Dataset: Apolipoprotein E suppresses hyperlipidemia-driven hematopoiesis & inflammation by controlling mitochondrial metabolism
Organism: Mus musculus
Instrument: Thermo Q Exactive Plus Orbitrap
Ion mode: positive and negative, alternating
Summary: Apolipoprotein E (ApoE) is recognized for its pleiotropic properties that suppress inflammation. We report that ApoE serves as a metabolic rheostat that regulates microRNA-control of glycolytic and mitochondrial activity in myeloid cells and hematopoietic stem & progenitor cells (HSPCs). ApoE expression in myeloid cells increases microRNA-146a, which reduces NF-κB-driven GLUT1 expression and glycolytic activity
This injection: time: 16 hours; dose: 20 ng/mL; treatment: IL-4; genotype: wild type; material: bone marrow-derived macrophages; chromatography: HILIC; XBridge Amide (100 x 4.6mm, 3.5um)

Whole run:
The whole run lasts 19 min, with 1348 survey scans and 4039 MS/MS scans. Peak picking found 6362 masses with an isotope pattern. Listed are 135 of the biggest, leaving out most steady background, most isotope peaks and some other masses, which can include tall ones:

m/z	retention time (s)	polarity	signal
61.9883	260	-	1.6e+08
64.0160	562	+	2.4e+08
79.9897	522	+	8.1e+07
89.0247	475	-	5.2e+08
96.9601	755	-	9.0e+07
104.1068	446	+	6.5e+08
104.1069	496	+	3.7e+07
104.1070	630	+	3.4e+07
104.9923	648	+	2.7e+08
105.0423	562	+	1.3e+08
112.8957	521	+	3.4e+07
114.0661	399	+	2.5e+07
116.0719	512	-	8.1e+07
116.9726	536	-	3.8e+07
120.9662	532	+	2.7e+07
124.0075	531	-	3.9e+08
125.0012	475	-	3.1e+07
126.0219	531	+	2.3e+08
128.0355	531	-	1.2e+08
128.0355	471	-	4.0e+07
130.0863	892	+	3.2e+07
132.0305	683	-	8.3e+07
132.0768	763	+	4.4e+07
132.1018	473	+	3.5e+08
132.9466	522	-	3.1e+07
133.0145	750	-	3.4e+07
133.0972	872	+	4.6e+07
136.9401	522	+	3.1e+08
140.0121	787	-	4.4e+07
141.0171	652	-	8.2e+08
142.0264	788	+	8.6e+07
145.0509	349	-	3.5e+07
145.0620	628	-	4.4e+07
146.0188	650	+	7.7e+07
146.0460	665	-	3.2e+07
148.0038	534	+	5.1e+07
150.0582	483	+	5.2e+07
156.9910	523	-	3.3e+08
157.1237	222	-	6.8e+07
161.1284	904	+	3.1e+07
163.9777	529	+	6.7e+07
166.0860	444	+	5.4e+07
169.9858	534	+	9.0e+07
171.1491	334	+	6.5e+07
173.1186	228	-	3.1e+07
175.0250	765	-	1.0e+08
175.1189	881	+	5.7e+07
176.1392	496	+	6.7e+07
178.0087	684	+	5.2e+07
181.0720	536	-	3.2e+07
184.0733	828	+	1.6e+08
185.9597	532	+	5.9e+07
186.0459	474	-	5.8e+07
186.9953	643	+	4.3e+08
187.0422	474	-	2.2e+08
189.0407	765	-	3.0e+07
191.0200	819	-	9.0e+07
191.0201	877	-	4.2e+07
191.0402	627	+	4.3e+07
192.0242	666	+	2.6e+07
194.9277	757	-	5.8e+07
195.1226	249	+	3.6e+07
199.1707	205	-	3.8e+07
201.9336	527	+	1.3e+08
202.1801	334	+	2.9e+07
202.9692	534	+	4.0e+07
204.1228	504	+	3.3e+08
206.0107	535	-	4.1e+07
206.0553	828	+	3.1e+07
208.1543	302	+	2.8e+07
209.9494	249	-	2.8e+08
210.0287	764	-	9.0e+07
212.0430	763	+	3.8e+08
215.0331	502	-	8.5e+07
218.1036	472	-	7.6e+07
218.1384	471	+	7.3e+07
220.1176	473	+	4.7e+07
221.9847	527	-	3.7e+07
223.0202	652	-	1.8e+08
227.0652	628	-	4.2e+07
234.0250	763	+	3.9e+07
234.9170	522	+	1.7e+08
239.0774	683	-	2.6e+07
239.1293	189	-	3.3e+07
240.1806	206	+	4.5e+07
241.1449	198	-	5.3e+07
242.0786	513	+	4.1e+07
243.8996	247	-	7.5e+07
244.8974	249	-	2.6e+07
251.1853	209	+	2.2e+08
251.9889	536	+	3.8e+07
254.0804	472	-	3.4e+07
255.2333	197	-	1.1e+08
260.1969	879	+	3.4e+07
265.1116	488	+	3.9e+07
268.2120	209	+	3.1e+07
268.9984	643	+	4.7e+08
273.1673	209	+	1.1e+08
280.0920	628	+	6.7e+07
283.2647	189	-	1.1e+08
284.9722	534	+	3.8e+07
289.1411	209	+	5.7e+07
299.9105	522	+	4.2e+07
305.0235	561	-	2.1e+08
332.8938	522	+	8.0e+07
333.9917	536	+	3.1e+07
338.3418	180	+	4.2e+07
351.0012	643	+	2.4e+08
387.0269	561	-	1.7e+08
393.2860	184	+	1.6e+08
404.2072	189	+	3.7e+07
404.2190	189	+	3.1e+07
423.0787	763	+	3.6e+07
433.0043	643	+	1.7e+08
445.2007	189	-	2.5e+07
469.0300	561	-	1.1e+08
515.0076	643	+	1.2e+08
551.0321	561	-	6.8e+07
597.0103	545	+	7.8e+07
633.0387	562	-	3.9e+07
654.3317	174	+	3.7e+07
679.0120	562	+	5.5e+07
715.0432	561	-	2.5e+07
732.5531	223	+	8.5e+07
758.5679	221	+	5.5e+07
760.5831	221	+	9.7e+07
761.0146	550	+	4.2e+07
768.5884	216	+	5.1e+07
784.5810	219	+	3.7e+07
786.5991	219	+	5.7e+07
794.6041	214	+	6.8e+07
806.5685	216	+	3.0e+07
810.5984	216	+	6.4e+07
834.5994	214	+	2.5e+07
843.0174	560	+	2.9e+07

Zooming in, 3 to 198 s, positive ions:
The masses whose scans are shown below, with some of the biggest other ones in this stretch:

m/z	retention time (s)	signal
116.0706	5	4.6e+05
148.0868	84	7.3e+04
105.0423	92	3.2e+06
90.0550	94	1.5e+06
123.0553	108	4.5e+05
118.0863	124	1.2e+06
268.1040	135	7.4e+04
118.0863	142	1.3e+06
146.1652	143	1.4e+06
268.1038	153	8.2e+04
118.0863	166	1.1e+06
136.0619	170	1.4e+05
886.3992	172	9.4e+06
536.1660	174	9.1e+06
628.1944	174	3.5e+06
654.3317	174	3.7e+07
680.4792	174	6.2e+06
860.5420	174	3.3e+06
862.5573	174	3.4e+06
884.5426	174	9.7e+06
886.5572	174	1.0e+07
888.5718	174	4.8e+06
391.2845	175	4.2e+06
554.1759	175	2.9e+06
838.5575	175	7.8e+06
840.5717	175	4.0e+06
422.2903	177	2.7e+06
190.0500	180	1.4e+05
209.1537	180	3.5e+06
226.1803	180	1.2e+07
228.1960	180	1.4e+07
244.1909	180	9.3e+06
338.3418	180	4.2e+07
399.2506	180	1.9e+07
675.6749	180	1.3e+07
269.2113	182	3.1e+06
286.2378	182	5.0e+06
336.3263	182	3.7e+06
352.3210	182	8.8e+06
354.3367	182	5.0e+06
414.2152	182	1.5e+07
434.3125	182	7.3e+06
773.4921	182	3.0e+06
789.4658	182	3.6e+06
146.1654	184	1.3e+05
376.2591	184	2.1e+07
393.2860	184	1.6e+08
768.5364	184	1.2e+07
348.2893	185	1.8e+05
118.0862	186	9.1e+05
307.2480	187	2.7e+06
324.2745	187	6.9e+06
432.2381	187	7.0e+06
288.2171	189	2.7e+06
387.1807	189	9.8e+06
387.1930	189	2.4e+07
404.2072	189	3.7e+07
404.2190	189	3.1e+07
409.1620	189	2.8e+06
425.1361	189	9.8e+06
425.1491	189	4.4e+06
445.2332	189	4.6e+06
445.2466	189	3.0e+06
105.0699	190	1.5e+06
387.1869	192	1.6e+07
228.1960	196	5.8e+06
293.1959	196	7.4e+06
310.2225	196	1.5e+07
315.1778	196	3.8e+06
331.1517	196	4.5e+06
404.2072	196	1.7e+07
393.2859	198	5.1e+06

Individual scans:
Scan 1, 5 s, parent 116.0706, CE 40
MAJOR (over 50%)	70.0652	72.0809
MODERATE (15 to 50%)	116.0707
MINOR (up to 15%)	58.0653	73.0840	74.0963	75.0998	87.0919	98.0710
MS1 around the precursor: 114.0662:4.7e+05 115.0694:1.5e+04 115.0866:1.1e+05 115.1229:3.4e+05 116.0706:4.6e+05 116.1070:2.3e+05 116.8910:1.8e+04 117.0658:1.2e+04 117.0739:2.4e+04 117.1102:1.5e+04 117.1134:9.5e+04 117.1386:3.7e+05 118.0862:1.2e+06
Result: Tentatively Proline, O=C(O)C1CCCN1 (C5H9NO2, [M+H]+).
Chance of each structure for C5H9NO2 [M+H]+:
- Proline, O=C(O)C1CCCN1 0.61
- 2-imino-3-methylbutanoic acid, CC(C)C(=N)C(=O)O 0.05
- 2-iminopentanoic acid, CCCC(=N)C(=O)O 0.04
- something else 0.30
Peak formulas, by exact mass:
- 116.0707 C5H10NO2+ (precursor)
- 72.0809 C4H10N+ (loss of CO2)
- 70.0652 C4H8N+ (loss of CH2O2)

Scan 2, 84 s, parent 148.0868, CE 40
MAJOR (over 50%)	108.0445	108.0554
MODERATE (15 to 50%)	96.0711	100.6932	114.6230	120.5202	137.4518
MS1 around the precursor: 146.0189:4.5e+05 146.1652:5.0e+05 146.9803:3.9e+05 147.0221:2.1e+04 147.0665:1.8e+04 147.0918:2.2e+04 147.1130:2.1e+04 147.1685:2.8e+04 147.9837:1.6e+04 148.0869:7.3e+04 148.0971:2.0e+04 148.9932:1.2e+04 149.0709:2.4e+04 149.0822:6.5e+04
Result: Ion formula probably C8H10N3+. A better scan would help confirm this. Some main peaks are unassigned, so the spectrum may be mixed.

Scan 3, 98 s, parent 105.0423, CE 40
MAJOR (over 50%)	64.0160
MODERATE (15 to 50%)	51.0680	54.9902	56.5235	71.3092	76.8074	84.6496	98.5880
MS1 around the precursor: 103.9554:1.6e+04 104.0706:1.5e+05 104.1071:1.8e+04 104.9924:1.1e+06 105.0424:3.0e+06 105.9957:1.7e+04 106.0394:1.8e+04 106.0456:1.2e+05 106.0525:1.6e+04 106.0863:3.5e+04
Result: Ion formula probably C4H6N2Na+. Some main peaks are unassigned, so the spectrum may be mixed.

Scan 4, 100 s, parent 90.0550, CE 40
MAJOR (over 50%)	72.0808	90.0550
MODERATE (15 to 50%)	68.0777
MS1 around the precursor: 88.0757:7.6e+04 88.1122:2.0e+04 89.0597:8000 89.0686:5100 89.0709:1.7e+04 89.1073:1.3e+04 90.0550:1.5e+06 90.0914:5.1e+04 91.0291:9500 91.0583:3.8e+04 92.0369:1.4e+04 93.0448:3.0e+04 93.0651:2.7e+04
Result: Ion formula C3H8NO2+; adduct and structure open. A better scan would help confirm this.

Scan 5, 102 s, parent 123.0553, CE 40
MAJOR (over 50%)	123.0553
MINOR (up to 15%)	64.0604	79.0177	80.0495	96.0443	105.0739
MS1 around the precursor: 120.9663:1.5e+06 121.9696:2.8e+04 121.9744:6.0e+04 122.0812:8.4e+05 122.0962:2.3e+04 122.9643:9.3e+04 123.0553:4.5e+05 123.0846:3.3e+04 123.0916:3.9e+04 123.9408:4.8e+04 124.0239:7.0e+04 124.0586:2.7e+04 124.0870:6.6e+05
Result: [M+H]+ of C6H6N2O; a weak lead is Nicotinamide, NC(=O)c1cccnc1 or something close to it.
Chance of each structure for C6H6N2O [M+H]+:
- Nicotinamide, NC(=O)c1cccnc1 0.45
- Isonicotinamide, NC(=O)c1ccncc1 0.03
- something else 0.52
Peak formulas, by exact mass:
- 123.0553 C6H7N2O+ (precursor)
- 96.0443 C5H6NO+ (loss of HCN)
- 80.0495 C5H6N+ (loss of HNCO)
- 79.0177 C5H3O+ (loss of CH4N2)

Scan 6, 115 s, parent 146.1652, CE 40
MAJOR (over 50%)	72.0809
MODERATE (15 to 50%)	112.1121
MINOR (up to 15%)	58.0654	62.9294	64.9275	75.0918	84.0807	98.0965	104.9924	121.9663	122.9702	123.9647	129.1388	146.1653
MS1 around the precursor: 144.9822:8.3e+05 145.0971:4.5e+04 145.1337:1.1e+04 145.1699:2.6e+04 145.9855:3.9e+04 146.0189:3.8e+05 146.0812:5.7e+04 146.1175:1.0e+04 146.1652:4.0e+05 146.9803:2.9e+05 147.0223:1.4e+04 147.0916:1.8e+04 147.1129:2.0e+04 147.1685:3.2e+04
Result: C7H19N3, seen as [M+H]+. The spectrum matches spermidine, NCCCCNCCCN (MSI level 2). Isomers are not excluded.
Peak formulas, by exact mass:
- 146.1653 C7H20N3+ (precursor)
- 129.1388 C7H17N2+ (loss of NH3)
- 75.0918 C3H11N2+ (loss of C4H9N)
- 72.0809 C4H10N+ (*CCCCN)
- 58.0654 C3H8N+ (loss of C4H12N2)

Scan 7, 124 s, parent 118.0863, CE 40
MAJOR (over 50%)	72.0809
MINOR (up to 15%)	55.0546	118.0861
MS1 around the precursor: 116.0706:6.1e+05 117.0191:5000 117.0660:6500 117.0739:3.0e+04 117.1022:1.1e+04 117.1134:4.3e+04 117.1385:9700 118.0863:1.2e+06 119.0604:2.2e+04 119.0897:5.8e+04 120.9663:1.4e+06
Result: Ion formula C5H12NO2+; adduct and structure open.
Peak formulas, by exact mass:
- 118.0861 C5H12NO2+ (precursor)
- 72.0809 C4H10N+ (loss of CH2O2)
- 55.0546 C4H7+ (loss of CH5NO2)

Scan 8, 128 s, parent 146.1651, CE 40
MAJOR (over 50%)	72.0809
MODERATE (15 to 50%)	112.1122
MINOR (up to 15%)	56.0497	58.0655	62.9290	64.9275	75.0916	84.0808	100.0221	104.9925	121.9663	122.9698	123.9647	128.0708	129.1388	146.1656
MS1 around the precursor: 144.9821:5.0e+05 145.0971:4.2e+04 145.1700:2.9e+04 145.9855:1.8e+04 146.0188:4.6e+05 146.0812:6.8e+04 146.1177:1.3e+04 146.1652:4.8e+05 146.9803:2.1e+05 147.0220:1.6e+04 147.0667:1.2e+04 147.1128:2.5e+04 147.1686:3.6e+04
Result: C7H19N3, seen as [M+H]+. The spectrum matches spermidine, NCCCCNCCCN (MSI level 2).
Peak formulas, by exact mass:
- 146.1656 C7H20N3+ (precursor)
- 129.1388 C7H17N2+ (loss of NH3)
- 75.0916 C3H11N2+ (loss of C4H9N)
- 72.0809 C4H10N+ (*CCCCN)
- 58.0655 C3H8N+ (loss of C4H12N2)

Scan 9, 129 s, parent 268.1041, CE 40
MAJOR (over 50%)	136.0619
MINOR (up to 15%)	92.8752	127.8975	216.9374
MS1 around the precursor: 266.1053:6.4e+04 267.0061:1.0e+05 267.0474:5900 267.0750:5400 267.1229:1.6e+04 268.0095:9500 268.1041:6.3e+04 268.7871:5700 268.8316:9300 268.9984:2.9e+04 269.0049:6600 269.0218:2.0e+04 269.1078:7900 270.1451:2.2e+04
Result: Ion formula C10H14N5O4+; adduct and structure open.
Chance of each structure for C10H13N5O4 [M+H]+:
- Adenosine, Nc1ncnc2c1ncn2C1OC(CO)C(O)C1O 0.27
- 2-(hydroxymethyl)-5-(2-imino-1H-purin-9-yl)oxolane-3,4-diol, N=c1nc2c(c[nH]1)ncn2C1OC(CO)C(O)C1O 0.05
- something else 0.68
Peak formulas, by exact mass:
- 136.0619 C5H6N5+ (loss of C5H8O4)

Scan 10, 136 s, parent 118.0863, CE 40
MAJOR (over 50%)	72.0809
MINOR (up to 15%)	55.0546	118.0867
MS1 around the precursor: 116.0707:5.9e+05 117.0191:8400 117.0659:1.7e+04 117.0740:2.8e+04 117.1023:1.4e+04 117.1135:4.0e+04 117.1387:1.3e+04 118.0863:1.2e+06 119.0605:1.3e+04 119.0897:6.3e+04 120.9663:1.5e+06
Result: Ion formula C5H12NO2+; adduct and structure open.
Peak formulas, by exact mass:
- 118.0867 C5H12NO2+ (precursor)
- 72.0809 C4H10N+ (loss of CH2O2)
- 55.0546 C4H7+ (loss of CH5NO2)

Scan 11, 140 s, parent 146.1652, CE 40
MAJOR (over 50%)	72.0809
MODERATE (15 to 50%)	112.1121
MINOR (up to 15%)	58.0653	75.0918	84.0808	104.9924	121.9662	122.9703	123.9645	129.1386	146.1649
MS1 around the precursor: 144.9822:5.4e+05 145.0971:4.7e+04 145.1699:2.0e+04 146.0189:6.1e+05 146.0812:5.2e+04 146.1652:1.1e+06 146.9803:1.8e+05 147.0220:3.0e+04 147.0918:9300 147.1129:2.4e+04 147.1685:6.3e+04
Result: [M+H]+ of spermidine (C7H19N3); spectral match. NCCCCNCCCN A positional isomer or stereoisomer could give the same spectrum.
Peak formulas, by exact mass:
- 146.1649 C7H20N3+ (precursor)
- 129.1386 C7H17N2+ (loss of NH3)
- 75.0918 C3H11N2+ (loss of C4H9N)
- 72.0809 C4H10N+ (*CCCCN)
- 58.0653 C3H8N+ (loss of C4H12N2)

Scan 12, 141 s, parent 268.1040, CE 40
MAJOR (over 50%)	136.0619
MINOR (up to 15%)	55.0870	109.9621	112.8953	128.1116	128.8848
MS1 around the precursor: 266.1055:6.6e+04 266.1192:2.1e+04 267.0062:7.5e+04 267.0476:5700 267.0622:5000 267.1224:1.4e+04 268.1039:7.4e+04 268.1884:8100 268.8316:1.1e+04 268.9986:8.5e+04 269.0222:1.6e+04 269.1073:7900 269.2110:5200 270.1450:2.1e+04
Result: Ion formula C10H14N5O4+; adduct and structure open.
Chance of each structure for C10H13N5O4 [M+H]+:
- Adenosine, Nc1ncnc2c1ncn2C1OC(CO)C(O)C1O 0.20
- 2-(hydroxymethyl)-5-(2-imino-1H-purin-9-yl)oxolane-3,4-diol, N=c1nc2c(c[nH]1)ncn2C1OC(CO)C(O)C1O 0.06
- 2-(6-aminopurin-9-yl)oxane-3,4,5-triol, Nc1ncnc2c1ncn2C1OCC(O)C(O)C1O 0.03
- something else 0.71
Peak formulas, by exact mass:
- 136.0619 C5H6N5+ (loss of C5H8O4)

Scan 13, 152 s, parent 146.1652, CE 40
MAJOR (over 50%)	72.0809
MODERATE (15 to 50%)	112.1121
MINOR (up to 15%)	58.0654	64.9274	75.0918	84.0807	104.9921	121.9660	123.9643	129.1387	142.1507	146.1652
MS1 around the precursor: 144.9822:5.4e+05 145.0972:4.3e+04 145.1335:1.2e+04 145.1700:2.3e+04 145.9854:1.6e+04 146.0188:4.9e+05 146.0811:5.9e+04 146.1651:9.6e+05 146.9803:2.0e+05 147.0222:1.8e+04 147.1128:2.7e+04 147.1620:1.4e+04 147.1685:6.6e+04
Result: [M+H]+, C7H19N3, NCCCCNCCCN, spermidine [level 2].
Peak formulas, by exact mass:
- 146.1652 C7H20N3+ (precursor)
- 129.1387 C7H17N2+ (loss of NH3)
- 75.0918 C3H11N2+ (loss of C4H9N)
- 72.0809 C4H10N+ (*CCCCN)
- 58.0654 C3H8N+ (loss of C4H12N2)

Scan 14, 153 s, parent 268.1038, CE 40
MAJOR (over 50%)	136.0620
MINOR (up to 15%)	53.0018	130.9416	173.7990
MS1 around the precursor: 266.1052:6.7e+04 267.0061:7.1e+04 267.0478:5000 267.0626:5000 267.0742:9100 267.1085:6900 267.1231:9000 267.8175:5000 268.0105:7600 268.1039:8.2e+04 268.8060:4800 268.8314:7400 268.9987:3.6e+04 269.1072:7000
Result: Ion formula C10H14N5O4+; adduct and structure open.
Chance of each structure for C10H13N5O4 [M+H]+:
- Adenosine, Nc1ncnc2c1ncn2C1OC(CO)C(O)C1O 0.27
- 2-(hydroxymethyl)-5-(2-imino-1H-purin-9-yl)oxolane-3,4-diol, N=c1nc2c(c[nH]1)ncn2C1OC(CO)C(O)C1O 0.05
- something else 0.68
Peak formulas, by exact mass:
- 136.0620 C5H6N5+ (loss of C5H8O4)

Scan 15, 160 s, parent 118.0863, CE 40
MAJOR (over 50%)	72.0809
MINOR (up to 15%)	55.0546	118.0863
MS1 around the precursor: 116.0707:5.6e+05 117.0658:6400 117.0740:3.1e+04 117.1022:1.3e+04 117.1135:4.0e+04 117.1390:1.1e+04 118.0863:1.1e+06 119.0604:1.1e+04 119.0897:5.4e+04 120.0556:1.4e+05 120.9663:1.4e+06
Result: Ion formula C5H12NO2+; adduct and structure open.
Peak formulas, by exact mass:
- 118.0863 C5H12NO2+ (precursor)
- 72.0809 C4H10N+ (loss of CH2O2)
- 55.0546 C4H7+ (loss of CH5NO2)

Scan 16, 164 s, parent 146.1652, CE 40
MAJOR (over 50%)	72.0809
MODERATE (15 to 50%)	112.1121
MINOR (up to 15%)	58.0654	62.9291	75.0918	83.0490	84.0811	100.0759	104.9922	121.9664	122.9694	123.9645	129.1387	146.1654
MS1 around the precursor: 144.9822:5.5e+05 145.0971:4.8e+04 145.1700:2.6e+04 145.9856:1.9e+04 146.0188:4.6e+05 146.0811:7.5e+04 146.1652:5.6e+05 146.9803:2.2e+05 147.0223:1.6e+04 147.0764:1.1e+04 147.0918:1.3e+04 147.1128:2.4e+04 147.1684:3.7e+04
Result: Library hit: spermidine; C7H19N3; [M+H]+; C(CCCN)NCCCN.
Peak formulas, by exact mass:
- 146.1654 C7H20N3+ (precursor)
- 129.1387 C7H17N2+ (loss of NH3)
- 75.0918 C3H11N2+ (loss of C4H9N)
- 72.0809 C4H10N+ (*CCCCN)
- 58.0654 C3H8N+ (loss of C4H12N2)

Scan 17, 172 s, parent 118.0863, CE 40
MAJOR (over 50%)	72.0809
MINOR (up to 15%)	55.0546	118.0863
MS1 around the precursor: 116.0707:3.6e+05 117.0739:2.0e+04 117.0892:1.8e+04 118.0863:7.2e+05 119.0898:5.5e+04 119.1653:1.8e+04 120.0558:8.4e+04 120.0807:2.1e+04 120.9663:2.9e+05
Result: Ion formula C5H12NO2+; adduct and structure open.
Peak formulas, by exact mass:
- 118.0863 C5H12NO2+ (precursor)
- 72.0809 C4H10N+ (loss of CH2O2)
- 55.0546 C4H7+ (loss of CH5NO2)

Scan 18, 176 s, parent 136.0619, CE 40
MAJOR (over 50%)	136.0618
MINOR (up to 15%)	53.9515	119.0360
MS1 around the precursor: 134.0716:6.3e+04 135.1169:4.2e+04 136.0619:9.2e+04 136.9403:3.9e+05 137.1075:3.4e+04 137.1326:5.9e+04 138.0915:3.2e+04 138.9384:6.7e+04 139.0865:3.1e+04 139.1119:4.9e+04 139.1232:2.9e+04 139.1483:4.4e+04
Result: Ion formula C5H6N5+; adduct and structure open. Possibly formed in the source.
Peak formulas, by exact mass:
- 136.0618 C5H6N5+ (precursor)
- 119.0360 C5H3N4+ (loss of NH3)

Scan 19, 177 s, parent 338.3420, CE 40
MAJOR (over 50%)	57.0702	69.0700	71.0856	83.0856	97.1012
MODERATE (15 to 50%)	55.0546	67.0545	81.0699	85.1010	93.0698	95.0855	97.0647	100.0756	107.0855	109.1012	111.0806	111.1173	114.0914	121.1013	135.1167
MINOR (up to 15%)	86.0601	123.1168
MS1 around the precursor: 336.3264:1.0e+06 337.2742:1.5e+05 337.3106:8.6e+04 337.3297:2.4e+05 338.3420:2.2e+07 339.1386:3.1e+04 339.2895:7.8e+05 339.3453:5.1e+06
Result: Ion C22H44NO+, likely [M+H]+ of C22H43NO; structure open.
Peak formulas, by exact mass:
- 135.1167 C10H15+
- 123.1168 C9H15+
- 121.1013 C9H13+
- 114.0914 C6H12NO+
- 111.1173 C8H15+
- 111.0806 C7H11O+
- 109.1012 C8H13+
- 107.0855 C8H11+
- 100.0756 C5H10NO+
- 97.1012 C7H13+
- 97.0647 C6H9O+
- 95.0855 C7H11+
- 93.0698 C7H9+
- 86.0601 C4H8NO+
- 85.1010 C6H13+
- 83.0856 C6H11+
- 81.0699 C6H9+
- 71.0856 C5H11+
- 69.0700 C5H9+
- 67.0545 C5H7+
- 57.0702 C4H9+
- 55.0546 C4H7+

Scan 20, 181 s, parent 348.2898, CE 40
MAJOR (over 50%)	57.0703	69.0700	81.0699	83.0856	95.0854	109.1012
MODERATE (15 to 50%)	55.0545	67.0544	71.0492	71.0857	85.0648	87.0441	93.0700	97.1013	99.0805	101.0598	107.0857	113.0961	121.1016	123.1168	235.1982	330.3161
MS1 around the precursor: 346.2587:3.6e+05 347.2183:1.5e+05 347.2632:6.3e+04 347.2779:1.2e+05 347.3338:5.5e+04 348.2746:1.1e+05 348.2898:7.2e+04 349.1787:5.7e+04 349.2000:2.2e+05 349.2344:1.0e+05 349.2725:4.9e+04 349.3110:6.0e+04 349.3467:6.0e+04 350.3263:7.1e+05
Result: Ion formula C22H38NO2+; adduct and structure open.
Peak formulas, by exact mass:
- 123.1168 C9H15+
- 121.1016 C9H13+
- 113.0961 C7H13O+
- 109.1012 C8H13+
- 107.0857 C8H11+
- 101.0598 C5H9O2+
- 99.0805 C6H11O+
- 97.1013 C7H13+
- 95.0854 C7H11+
- 93.0700 C7H9+
- 87.0441 C4H7O2+
- 85.0648 C5H9O+
- 83.0856 C6H11+
- 81.0699 C6H9+
- 71.0857 C5H11+
- 71.0492 C4H7O+
- 69.0700 C5H9+
- 67.0544 C5H7+
- 57.0703 C4H9+
- 55.0545 C4H7+

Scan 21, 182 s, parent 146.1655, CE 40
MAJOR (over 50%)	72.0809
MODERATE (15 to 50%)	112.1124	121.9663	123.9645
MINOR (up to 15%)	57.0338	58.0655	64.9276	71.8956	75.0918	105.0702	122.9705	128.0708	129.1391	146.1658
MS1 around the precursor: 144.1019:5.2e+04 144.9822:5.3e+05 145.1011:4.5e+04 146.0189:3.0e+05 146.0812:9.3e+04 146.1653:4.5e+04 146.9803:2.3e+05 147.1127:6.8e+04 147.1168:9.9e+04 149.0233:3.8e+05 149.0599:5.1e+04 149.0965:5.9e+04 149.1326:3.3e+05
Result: [M+H]+ of C7H19N3: spermidine, NCCCCNCCCN, or an isomer much like it. Likely class: Organonitrogen compounds.
Chance of each structure for C7H19N3 [M+H]+:
- spermidine, NCCCCNCCCN 0.49
- something else 0.51
Peak formulas, by exact mass:
- 146.1658 C7H20N3+ (precursor)
- 129.1391 C7H17N2+ (loss of NH3)
- 75.0918 C3H11N2+ (loss of C4H9N)
- 72.0809 C4H10N+ (loss of C3H10N2)
- 58.0655 C3H8N+ (loss of C4H12N2)

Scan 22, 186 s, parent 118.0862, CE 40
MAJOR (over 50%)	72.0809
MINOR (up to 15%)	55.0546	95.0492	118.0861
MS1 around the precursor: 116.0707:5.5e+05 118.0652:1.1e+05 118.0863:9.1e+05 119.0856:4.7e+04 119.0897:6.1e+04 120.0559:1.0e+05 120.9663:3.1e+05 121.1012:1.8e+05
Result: Ion formula C5H12NO2+; adduct and structure open. Likely class: Carboxylic acids and derivatives.
Peak formulas, by exact mass:
- 118.0861 C5H12NO2+ (precursor)
- 72.0809 C4H10N+ (loss of CH2O2)
- 55.0546 C4H7+ (loss of CH5NO2)

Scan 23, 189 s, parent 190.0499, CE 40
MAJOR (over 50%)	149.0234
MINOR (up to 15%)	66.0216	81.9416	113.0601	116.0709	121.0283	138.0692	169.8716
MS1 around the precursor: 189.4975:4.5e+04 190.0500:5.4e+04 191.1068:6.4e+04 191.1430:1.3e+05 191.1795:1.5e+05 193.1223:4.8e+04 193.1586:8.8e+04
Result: Ion formula C10H8NO3+; adduct and structure open.
Peak formulas, by exact mass:
- 149.0234 C8H5O3+ (loss of C2H3N)
- 121.0283 C7H5O2+ (loss of C3H3NO)

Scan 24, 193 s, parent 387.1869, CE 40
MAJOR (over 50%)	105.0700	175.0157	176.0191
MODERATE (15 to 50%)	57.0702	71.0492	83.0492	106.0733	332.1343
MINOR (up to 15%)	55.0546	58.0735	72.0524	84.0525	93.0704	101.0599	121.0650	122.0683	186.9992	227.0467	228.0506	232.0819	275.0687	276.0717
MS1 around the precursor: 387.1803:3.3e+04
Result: Low-mass fragments fit 121.0650 C8H9O+, 105.0700 C8H9+, 101.0599 C5H9O2+, 57.0702 C4H9+. Formula: undetermined. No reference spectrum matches.

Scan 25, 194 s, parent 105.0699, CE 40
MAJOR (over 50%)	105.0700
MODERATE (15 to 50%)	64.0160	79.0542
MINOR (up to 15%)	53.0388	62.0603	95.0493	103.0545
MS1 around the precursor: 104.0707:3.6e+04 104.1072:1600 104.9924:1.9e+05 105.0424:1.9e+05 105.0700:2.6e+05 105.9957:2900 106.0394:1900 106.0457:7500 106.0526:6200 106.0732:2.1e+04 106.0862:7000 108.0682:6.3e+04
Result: Ion formula C8H9+; adduct and structure open. The spectrum may be mixed.

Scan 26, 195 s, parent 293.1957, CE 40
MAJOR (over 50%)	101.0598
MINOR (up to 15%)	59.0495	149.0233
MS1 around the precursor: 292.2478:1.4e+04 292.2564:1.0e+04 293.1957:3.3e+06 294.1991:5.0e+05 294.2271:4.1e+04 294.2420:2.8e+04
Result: Ion formula C14H29O6+; adduct and structure open.
Peak formulas, by exact mass:
- 101.0598 C5H9O2+ (loss of C9H20O4)
- 59.0495 C3H7O+

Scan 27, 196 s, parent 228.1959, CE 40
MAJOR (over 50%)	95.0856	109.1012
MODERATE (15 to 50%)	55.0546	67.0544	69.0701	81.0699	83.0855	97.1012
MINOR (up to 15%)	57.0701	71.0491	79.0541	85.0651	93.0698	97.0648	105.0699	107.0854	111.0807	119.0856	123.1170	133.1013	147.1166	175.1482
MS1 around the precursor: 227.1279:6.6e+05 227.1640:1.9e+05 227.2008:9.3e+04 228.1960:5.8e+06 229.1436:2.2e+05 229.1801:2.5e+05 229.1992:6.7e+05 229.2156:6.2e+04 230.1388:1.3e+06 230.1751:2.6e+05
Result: Ion formula C13H26NO2+; adduct and structure open.
Peak formulas, by exact mass:
- 175.1482 C13H19+ (loss of 2 H2O + NH3)
- 133.1013 C10H13+
- 123.1170 C9H15+ (loss of C4H11NO2)
- 119.0856 C9H11+
- 111.0807 C7H11O+ (loss of C6H15NO)
- 109.1012 C8H13+ (loss of C5H13NO2)
- 107.0854 C8H11+
- 97.1012 C7H13+ (loss of C6H13NO2)
- 97.0648 C6H9O+ (loss of C7H17NO)
- 95.0856 C7H11+ (loss of C6H15NO2)
- 93.0698 C7H9+
- 85.0651 C5H9O+ (loss of C8H17NO)
- 83.0855 C6H11+ (loss of C7H15NO2)
- 81.0699 C6H9+ (loss of C7H17NO2)
- 71.0491 C4H7O+ (loss of C9H19NO)
- 69.0701 C5H9+ (loss of C8H17NO2)
- 67.0544 C5H7+ (loss of C8H19NO2)
- 57.0701 C4H9+ (loss of C9H17NO2)
- 55.0546 C4H7+ (loss of C9H19NO2)

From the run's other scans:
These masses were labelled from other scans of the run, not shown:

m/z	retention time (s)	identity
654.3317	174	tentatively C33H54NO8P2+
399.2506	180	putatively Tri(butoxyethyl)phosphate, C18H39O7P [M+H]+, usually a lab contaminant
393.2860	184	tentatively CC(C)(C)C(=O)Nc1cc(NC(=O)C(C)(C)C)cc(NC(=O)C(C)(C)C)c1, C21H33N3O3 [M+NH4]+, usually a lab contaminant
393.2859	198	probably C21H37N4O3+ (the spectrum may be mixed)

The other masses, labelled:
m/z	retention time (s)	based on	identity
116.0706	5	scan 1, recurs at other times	tentatively Proline, C5H9NO2 [M+H]+ (perhaps background, or a peak's tail)
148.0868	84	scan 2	tentatively C8H10N3+ (the spectrum may be mixed)
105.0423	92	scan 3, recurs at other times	tentatively C4H6N2Na+ (the spectrum may be mixed) (perhaps background, or a peak's tail)
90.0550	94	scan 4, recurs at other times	probably C3H8NO2+ (perhaps background, or a peak's tail)
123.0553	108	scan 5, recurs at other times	tentatively Nicotinamide or an isomer, C6H6N2O [M+H]+ (perhaps background, or a peak's tail)
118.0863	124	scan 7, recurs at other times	C5H12NO2+ (perhaps background, or a peak's tail)
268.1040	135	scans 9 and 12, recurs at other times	C10H14N5O4+ (perhaps background, or a peak's tail)
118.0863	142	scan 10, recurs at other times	C5H12NO2+ (perhaps background, or a peak's tail)
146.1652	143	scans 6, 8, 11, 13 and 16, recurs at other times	putatively spermidine, C7H19N3 [M+H]+ (perhaps background, or a peak's tail)
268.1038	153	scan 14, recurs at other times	C10H14N5O4+ (perhaps background, or a peak's tail)
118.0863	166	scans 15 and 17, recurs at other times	C5H12NO2+ (perhaps background, or a peak's tail)
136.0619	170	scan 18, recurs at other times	probably C5H6N5+ (perhaps background, or a peak's tail)
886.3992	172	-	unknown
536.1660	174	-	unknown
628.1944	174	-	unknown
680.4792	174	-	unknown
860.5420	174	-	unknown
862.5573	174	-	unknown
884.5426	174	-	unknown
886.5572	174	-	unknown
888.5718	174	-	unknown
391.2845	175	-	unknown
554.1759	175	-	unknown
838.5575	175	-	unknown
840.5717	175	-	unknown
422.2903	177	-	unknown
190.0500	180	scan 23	C10H8NO3+
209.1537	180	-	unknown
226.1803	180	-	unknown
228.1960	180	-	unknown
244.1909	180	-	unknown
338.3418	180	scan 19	probably C22H43NO [M+H]+
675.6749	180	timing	probably [2M+H]+ of the molecule that gives 338.3418 (C22H43NO)
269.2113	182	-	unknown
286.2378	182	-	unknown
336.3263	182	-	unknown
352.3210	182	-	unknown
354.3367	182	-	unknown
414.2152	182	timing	probably [M+K]+ of the molecule that gives 393.2860 (C21H33N3O3), usually a lab contaminant
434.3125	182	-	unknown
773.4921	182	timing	probably [2M+Na]+ of the molecule that gives 393.2860 (C21H33N3O3), usually a lab contaminant
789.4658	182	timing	probably [2M+K]+ of the molecule that gives 393.2860 (C21H33N3O3), usually a lab contaminant
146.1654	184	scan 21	spermidine or an isomer, C7H19N3 [M+H]+
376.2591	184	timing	probably [M+H]+ of the molecule that gives 393.2860 (C21H33N3O3), usually a lab contaminant
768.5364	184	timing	probably [2M+NH4]+ of the molecule that gives 393.2860 (C21H33N3O3), usually a lab contaminant
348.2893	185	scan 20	C22H38NO2+
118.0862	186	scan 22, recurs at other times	C5H12NO2+ (perhaps background, or a peak's tail)
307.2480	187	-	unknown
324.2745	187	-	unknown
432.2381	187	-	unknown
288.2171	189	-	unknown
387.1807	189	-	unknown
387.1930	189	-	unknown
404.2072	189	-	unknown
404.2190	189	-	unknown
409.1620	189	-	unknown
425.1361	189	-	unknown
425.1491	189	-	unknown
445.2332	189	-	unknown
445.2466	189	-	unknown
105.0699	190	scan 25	probably C8H9+ (the spectrum may be mixed)
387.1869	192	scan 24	unknown
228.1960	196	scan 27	C13H26NO2+
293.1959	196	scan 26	C14H29O6+, which with 315.1778, 310.2225 and 331.1517 fits [M+H]+ of C14H28O6
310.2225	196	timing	probably [M+NH4]+ of the molecule that gives 293.1959 (C14H28O6)
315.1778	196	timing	probably [M+Na]+ of the molecule that gives 293.1959 (C14H28O6)
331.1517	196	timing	probably [M+K]+ of the molecule that gives 293.1959 (C14H28O6)
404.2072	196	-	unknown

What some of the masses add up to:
- At 180 s, 2 masses probably come from one molecule, C22H43NO: 338.3418 [M+H]+ and 675.6749 [2M+H]+.
- At 184 s, 6 masses probably come from one molecule, tentatively CC(C)(C)C(=O)Nc1cc(NC(=O)C(C)(C)C)cc(NC(=O)C(C)(C)C)c1 (C21H33N3O3), usually a lab contaminant: 393.2860 [M+NH4]+, 376.2591 [M+H]+, 414.2152 [M+K]+, 773.4921 [2M+Na]+, 768.5364 [2M+NH4]+ and 789.4658 [2M+K]+.
- At 196 s, 4 masses probably come from one molecule, C14H28O6: 293.1959 [M+H]+, 315.1778 [M+Na]+, 310.2225 [M+NH4]+ and 331.1517 [M+K]+.